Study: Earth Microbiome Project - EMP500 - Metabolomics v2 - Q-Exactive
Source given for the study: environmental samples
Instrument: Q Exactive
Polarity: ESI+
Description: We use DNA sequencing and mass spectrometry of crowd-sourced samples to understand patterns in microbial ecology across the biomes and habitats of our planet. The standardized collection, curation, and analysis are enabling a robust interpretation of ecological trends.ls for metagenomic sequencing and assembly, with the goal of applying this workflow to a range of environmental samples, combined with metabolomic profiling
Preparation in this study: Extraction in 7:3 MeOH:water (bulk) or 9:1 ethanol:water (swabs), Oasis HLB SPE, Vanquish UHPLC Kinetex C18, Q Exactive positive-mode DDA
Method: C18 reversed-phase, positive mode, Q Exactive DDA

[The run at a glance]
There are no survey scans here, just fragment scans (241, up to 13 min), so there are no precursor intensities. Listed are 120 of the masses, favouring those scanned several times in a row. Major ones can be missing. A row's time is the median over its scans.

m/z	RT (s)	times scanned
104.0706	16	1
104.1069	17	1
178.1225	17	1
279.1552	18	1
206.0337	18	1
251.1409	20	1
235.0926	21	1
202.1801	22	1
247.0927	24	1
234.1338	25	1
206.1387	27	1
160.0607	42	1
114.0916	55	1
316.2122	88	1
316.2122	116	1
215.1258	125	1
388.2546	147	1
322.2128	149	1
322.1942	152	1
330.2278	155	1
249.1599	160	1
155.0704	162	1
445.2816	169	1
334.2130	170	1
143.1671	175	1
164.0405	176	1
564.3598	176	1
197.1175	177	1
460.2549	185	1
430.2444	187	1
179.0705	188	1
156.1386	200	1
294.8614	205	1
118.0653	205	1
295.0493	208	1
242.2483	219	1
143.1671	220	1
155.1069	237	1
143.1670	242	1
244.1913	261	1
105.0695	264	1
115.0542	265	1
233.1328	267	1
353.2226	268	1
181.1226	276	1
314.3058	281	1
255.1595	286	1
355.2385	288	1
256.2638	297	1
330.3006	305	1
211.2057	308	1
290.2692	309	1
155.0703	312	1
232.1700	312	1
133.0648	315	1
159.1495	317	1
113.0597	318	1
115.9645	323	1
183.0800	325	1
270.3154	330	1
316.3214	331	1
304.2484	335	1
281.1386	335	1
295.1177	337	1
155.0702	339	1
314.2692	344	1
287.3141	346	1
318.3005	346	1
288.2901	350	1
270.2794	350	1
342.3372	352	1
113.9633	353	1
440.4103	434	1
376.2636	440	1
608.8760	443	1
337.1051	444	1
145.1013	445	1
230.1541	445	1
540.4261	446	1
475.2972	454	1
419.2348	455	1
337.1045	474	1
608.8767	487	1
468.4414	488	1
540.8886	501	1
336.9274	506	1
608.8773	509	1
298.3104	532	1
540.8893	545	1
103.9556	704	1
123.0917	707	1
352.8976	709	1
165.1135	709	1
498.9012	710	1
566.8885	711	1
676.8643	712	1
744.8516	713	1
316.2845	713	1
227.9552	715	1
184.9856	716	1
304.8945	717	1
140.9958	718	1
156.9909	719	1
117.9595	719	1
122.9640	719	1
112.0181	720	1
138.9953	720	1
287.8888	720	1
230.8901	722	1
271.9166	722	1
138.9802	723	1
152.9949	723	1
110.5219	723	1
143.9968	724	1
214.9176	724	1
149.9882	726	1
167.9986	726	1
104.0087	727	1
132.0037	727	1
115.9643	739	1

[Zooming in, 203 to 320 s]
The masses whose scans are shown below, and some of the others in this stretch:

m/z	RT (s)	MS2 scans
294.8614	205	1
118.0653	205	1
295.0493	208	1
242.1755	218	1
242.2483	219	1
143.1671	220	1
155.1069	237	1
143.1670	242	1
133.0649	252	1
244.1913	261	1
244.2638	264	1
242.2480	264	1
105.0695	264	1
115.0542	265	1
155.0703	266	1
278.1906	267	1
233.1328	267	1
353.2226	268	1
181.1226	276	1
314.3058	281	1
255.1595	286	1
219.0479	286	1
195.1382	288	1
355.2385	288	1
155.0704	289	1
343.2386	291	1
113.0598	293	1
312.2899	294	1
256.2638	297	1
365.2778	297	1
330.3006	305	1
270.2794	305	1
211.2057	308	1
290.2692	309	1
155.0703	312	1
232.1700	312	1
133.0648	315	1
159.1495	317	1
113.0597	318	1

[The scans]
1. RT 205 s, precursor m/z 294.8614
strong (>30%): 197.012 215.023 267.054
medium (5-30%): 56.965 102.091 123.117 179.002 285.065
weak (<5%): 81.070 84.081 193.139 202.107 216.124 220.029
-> Not annotated.

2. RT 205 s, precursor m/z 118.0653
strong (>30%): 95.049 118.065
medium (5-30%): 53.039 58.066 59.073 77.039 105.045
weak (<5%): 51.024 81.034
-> Ion formula probably C8H8N+.

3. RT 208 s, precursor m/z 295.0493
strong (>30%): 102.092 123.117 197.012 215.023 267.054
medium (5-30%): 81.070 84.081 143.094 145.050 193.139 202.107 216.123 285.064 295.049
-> Reads as metal adduct ion. A better scan would help confirm this. Estimated probability 0.81.

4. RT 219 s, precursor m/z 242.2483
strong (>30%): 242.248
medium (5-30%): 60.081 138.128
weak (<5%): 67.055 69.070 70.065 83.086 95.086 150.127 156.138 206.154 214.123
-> Small ions: 156.138 C9H18NO+, 70.065 C4H8N+, 60.081 C3H10N+. Formula candidates: C15H32NO+, score 0.43.

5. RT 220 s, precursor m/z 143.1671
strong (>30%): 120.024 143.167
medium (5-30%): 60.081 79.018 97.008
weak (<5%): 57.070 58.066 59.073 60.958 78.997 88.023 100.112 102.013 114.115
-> Unknown.

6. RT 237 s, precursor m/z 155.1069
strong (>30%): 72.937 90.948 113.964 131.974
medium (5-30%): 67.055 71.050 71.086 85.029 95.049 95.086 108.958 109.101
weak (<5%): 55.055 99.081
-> Precursor loses C2H4O2 to 95.086. Likely formula C9H14O2 ([M+H]+, ion C9H15O2+). Some main peaks are unassigned, so the spectrum may be mixed.

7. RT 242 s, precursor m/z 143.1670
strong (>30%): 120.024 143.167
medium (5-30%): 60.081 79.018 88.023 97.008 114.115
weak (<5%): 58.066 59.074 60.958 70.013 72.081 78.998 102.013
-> Small ions: 72.081 C4H10N+.

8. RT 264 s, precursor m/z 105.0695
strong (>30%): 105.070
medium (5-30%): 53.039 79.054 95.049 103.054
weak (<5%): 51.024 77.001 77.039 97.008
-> Precursor loses C2H4 to 77.039. The ion is C8H9+.

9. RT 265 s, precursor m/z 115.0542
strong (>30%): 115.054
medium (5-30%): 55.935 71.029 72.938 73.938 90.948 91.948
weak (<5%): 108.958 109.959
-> Reads as inorganic or metal-containing ion. A better scan would help confirm this. Estimated probability 0.78.

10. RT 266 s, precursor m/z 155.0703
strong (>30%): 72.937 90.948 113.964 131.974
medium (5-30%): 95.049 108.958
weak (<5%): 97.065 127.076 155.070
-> Precursor loses C2H4O2 to 95.049. The ion is C8H11O3+. Some main peaks are unassigned, so the spectrum may be mixed.

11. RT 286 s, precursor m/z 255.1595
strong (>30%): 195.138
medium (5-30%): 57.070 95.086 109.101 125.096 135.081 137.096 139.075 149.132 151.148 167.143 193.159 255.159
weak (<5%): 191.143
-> The ion is C14H23O4+. Estimated probability 0.99.

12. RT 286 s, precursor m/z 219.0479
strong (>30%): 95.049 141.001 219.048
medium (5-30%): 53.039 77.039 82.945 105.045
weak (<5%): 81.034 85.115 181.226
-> Precursor loses C6H6 to 141.001. [M+H]+ of C12H10O2S, probably Diphenylsulfone, O=S(=O)(c1ccccc1)c1ccccc1. Estimated probability 0.90. Likely class: Benzene and substituted derivatives.
Structure candidates for C12H10O2S [M+H]+, most likely first: Diphenylsulfone, O=S(=O)(c1ccccc1)c1ccccc1 0.90; none of these 0.10

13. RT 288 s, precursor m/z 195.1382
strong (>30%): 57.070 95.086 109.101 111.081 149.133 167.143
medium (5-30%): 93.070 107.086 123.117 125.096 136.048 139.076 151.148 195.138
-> The ion is C12H19O2+. Estimated probability 1.00.

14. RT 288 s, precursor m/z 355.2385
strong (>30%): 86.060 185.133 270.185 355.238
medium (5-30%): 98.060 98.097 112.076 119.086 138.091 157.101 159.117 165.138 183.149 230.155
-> Ion formula probably C22H31N2O2+. Estimated probability 0.82.

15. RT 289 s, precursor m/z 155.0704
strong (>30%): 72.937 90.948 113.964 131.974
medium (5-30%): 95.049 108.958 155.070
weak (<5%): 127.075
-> Precursor loses C2H4O2 to 95.049. The ion is C8H11O3+. Some main peaks are unassigned, so the spectrum may be mixed.

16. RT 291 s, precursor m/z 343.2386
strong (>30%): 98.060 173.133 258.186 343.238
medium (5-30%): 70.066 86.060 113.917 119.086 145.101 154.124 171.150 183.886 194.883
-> Small ions: 173.133 C13H17+, 145.101 C11H13+, 119.086 C9H11+, 98.060 C5H8NO+, 86.060 C4H8NO+. Formula candidates: C21H31N2O2+, score 0.63. The first would be C21H30N2O2 as [M+H]+.

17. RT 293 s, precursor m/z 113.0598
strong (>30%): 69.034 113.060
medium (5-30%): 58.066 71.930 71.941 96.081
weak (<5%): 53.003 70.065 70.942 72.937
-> The ion is C6H9O2+. Estimated probability 1.00.
Structure candidates for C6H10O3 [M+H-H2O]+, most likely first: (Hydroxyethyl)methacrylate, C=C(C)C(=O)OCCO 0.43; none of these 0.57

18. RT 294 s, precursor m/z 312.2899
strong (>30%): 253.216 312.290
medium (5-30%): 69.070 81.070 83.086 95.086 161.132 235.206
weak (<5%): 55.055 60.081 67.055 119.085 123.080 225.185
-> The ion is C19H38NO2+. Estimated probability 0.99.

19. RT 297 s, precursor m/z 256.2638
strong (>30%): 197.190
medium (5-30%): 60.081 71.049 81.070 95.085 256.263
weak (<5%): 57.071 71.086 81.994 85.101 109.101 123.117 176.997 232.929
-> Likely formula C16H34NO ([M]+, ion C16H34NO+). Estimated probability 0.92.
Structure candidates for C16H34NO [M]+, most likely first: CCCCCCCCCC(=O)CCC[N+](C)(C)C (in silico) 0.19; none of these 0.81

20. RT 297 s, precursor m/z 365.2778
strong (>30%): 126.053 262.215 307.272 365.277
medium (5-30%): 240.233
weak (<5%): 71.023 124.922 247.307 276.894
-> [M+Na]+ of C19H38N2O3: Lauramidopropyl betaine, CCCCCCCCCCCC(=O)NCCC[N+](C)(C)CC(=O)[O-], or an isomer much like it. Estimated probability 0.94. Likely class: Carboxylic acids and derivatives.

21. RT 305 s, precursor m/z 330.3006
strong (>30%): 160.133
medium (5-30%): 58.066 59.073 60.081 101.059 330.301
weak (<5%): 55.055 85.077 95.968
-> Ion formula probably C19H40NO3+. Estimated probability 0.68.

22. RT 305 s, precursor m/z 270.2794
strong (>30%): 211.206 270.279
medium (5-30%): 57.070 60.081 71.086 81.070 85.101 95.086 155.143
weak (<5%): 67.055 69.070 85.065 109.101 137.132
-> Precursor loses C3H9N to 211.206. Tentatively trimethyl(5-oxotetradecyl)azanium, CCCCCCCCCC(=O)CCCC[N+](C)(C)C (C17H36NO, [M]+). Estimated probability 0.55.
Structure candidates for C17H36NO [M]+, most likely first: trimethyl(5-oxotetradecyl)azanium, CCCCCCCCCC(=O)CCCC[N+](C)(C)C 0.55; none of these 0.45

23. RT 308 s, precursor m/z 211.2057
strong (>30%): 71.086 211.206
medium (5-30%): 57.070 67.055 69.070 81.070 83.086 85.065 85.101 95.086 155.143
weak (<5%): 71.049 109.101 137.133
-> The ion is C14H27O+. Estimated probability 1.00.

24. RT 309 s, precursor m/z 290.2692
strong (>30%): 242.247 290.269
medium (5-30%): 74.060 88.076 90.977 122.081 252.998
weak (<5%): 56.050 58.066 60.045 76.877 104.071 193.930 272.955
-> Likely formula C16H35NO3 ([M+H]+, ion C16H36NO3+). Estimated probability 0.85.
Structure candidates for C16H35NO3 [M+H]+, most likely first: N,N-bis(2-hydroxyethyl)dodecan-1-amine oxide, CCCCCCCCCCCC[N+]([O-])(CCO)CCO 0.49; none of these 0.51

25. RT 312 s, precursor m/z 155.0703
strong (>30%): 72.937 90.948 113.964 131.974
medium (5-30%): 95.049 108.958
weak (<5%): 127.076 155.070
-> Precursor loses C2H4O2 to 95.049. The ion is C8H11O3+. Some main peaks are unassigned, so the spectrum may be mixed.

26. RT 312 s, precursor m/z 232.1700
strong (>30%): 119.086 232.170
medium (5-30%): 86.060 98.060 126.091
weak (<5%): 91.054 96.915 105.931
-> Likely formula C15H21NO ([M+H]+, ion C15H22NO+). Estimated probability 0.97.

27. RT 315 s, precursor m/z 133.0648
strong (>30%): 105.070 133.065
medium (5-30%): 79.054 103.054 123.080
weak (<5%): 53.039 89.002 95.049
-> The ion is C9H9O+. Estimated probability 1.00.

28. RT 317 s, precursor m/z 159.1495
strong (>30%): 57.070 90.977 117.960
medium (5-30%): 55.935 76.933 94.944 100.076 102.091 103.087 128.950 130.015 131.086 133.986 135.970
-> Precursor loses C4H8 to 103.087, C3H9N to 100.076. The ion is C8H19N2O+. Some main peaks are unassigned, so the spectrum may be mixed.

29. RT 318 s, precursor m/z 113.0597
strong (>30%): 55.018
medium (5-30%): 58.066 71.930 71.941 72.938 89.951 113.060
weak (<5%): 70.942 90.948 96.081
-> The ion is C6H9O2+. Estimated probability 0.99.

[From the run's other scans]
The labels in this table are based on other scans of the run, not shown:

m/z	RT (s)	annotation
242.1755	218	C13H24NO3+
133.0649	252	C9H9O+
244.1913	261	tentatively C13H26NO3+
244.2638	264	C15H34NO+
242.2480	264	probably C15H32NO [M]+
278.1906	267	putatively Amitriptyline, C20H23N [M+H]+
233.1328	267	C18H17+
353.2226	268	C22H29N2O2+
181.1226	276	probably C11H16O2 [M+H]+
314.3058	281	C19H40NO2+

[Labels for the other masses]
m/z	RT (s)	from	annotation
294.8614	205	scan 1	no label
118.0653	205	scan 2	tentatively C8H8N+
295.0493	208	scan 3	probably a metal adduct ion
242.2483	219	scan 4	no label
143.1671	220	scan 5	no label
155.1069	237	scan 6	probably C9H14O2 [M+H]+ (the spectrum may be mixed)
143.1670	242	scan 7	no label
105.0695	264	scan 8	probably C8H9+
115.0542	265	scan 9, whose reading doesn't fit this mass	no label
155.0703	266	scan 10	probably C8H11O3+ (the spectrum may be mixed)
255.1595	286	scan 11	C14H23O4+
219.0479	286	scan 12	likely Diphenylsulfone, C12H10O2S [M+H]+, usually a lab contaminant
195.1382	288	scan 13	C12H19O2+
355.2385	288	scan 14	tentatively C22H31N2O2+
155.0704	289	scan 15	probably C8H11O3+ (the spectrum may be mixed)
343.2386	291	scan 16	no label
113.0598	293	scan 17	C6H9O2+
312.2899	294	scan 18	C19H38NO2+
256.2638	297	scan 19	probably C16H34NO [M]+
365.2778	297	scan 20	Lauramidopropyl betaine or an isomer, C19H38N2O3 [M+Na]+, usually a lab contaminant
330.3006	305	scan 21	tentatively C19H40NO3+
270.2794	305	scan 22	tentatively trimethyl(5-oxotetradecyl)azanium, C17H36NO [M]+, usually a lab contaminant
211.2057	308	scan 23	C14H27O+
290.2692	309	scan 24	probably C16H35NO3 [M+H]+
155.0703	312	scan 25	probably C8H11O3+ (the spectrum may be mixed)
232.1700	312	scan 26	probably C15H21NO [M+H]+
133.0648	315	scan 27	C9H9O+
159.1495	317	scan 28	probably C8H19N2O+ (the spectrum may be mixed)
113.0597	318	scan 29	C6H9O2+